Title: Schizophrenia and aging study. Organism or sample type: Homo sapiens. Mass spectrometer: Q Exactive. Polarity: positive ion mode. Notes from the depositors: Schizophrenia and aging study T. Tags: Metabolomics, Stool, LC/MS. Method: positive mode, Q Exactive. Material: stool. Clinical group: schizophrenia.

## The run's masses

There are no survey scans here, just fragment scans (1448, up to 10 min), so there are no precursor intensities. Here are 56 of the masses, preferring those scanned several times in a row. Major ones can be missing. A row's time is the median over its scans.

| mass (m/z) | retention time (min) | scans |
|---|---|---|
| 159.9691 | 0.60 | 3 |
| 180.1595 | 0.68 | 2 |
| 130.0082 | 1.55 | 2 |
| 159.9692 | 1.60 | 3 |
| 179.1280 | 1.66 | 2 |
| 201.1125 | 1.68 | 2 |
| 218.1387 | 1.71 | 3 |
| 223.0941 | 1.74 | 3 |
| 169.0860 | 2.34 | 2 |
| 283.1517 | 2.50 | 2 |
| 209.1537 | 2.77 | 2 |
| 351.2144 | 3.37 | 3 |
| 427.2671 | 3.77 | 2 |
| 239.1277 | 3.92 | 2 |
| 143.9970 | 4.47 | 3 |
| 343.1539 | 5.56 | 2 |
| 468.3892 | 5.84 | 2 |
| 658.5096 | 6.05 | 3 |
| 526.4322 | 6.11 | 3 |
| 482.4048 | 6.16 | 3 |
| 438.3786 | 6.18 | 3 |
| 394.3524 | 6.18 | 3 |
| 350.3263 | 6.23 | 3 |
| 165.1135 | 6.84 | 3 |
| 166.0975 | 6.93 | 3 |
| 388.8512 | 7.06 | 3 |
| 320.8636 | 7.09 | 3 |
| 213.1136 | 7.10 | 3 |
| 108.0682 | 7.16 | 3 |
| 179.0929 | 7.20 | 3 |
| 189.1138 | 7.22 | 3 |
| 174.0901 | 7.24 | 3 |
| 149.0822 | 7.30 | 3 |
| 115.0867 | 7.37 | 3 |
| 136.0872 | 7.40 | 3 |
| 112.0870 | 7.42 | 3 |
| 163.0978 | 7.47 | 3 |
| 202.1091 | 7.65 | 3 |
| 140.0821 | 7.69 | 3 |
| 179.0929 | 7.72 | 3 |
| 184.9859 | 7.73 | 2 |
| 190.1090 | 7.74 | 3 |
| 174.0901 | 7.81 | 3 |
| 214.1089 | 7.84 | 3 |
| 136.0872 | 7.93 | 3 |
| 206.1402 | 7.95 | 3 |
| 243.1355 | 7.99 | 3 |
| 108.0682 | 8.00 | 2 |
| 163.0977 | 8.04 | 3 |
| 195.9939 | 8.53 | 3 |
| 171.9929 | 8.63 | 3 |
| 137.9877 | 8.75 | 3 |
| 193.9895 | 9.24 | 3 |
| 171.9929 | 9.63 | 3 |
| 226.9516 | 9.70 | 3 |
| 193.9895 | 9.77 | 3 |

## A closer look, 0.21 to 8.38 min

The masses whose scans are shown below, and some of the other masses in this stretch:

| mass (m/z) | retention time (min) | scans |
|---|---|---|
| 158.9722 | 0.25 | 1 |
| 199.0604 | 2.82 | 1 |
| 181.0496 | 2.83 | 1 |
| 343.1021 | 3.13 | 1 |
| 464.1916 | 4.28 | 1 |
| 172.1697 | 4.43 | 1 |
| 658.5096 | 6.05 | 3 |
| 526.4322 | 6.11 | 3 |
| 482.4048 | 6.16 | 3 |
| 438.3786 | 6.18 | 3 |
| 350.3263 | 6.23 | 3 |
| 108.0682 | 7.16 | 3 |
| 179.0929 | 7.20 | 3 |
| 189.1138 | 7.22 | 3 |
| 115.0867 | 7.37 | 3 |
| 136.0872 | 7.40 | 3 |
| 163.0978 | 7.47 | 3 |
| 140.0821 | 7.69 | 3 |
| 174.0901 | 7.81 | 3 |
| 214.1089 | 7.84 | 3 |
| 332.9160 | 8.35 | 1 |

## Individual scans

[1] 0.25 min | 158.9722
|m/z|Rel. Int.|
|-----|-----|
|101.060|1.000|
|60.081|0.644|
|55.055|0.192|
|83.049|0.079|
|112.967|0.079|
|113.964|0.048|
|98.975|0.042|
No formula scored well. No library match.

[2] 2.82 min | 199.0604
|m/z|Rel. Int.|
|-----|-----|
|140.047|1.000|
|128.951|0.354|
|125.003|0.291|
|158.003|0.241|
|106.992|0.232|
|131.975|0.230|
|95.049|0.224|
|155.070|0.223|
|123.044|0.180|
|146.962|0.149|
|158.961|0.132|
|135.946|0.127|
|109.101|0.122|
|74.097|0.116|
Tentatively Syringic acid, COc1cc(C(=O)O)cc(OC)c1O or a related isomer (C9H10O5, [M+H]+). Some main peaks are unassigned, so the spectrum may be mixed.

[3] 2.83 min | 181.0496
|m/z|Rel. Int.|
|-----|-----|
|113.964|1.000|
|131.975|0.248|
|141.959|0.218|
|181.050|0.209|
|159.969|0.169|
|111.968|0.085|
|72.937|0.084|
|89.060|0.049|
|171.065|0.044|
Appears at about the same time as scan 2, and the two masses fit one molecule, C9H10O5, as [M+H]+ there and [M+H-H2O]+ here. The ion is then C9H9O4+.

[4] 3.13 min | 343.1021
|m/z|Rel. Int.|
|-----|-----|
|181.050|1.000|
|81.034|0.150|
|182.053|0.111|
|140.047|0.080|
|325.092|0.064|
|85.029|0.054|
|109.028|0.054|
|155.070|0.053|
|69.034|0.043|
Tentatively COc1cc(C(=O)OCC2OC(O)C(O)C(O)C2O)cc(OC)c1O or a related isomer (C15H20O10, [M+H-H2O]+).
Peak formulas, by exact mass:
- 69.034 = C4H5O+
- 81.034 = C5H5O+
- 85.029 = C4H5O2+
- 109.028 = C6H5O2+
- 155.070 = C8H11O3+ (loss of C7H8O6)
- 181.050 = C9H9O4+ (loss of C6H10O5)
- 325.092 = C15H17O8+ (loss of H2O)

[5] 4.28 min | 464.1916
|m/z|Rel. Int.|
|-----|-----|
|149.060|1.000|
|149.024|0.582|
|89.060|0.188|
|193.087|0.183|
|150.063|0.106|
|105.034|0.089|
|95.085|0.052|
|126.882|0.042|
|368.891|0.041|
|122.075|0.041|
Ion C23H30NO9+, likely [M+NH4]+ of C23H26O9; structure open.
Peak formulas, by exact mass:
- 89.060 = C4H9O2+
- 95.085 = C7H11+
- 105.034 = C7H5O+
- 149.024 = C8H5O3+
- 149.060 = C9H9O2+
- 193.087 = C11H13O3+
Chance of each structure for C23H26O9 [M+NH4]+:
- O=C(OCCOCCOC(=O)c1ccccc1C(=O)OCCOCCO)c1ccccc1 (in silico) 0.23
- not listed 0.77

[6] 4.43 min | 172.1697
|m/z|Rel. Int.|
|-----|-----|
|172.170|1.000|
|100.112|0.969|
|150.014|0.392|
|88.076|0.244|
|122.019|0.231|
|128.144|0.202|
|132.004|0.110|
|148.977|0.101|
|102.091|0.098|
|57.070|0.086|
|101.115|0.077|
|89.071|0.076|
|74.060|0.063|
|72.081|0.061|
Ion C10H22NO+, likely [M+H]+ of C10H21NO; structure open.
Peak formulas, by exact mass:
- 57.070 = C4H9+ (loss of C6H13NO)
- 72.081 = C4H10N+ (loss of C6H12O)
- 74.060 = C3H8NO+ (loss of C7H14)
- 88.076 = C4H10NO+ (loss of C6H12)
- 100.112 = C6H14N+ (loss of C4H8O)
- 102.091 = C5H12NO+ (loss of C5H10)
- 128.144 = C8H18N+ (loss of C2H4O)
- 172.170 = C10H22NO+ precursor
Chance of each structure for C10H21NO [M+H]+:
- N,N-Dimethyloctanamide, CCCCCCCC(=O)N(C)C 0.08
- N-pentylpentanamide, CCCCCNC(=O)CCCC 0.05
- Decanamide, CCCCCCCCCC(N)=O 0.05
- not listed 0.82

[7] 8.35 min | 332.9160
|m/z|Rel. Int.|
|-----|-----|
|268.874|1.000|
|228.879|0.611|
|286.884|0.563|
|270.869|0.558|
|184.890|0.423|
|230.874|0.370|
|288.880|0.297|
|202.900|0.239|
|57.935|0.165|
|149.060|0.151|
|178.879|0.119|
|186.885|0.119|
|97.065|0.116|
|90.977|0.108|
Likely inorganic or metal-containing ion.

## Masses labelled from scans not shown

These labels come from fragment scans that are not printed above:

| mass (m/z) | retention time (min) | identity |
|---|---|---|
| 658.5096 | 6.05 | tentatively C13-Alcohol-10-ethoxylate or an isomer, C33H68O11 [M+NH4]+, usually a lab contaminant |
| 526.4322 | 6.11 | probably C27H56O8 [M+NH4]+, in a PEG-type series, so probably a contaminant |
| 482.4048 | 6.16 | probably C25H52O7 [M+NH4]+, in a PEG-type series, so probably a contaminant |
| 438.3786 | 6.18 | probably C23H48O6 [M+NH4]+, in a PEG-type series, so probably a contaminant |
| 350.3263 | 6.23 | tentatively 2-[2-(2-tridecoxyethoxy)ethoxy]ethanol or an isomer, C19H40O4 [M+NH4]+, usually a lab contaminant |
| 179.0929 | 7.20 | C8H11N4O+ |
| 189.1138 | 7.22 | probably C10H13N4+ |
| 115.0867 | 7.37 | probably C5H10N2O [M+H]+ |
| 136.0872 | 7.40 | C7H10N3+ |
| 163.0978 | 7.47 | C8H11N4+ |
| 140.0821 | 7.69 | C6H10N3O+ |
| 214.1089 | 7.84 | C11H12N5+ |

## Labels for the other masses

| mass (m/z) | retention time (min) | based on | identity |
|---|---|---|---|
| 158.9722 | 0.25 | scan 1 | no label |
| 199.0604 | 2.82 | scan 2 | tentatively Syringic acid or an isomer, C9H10O5 [M+H]+ (the spectrum may be mixed) |
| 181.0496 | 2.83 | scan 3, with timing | probably [M+H-H2O]+ of the molecule that gives 199.0604 (tentatively Syringic acid or an isomer) |
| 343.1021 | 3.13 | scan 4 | tentatively COc1cc(C(=O)OCC2OC(O)C(O)C(O)C2O)cc(OC)c1O or an isomer, C15H20O10 [M+H-H2O]+ |
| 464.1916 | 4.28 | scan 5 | probably C23H26O9 [M+NH4]+ |
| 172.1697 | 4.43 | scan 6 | probably C10H21NO [M+H]+ |
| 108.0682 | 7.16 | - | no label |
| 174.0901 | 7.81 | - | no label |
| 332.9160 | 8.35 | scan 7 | probably an inorganic or metal-containing ion |

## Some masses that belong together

- At 2.82 min, 2 masses probably come from one molecule, tentatively Syringic acid or an isomer (C9H10O5): 199.0604 [M+H]+ and 181.0496 [M+H-H2O]+.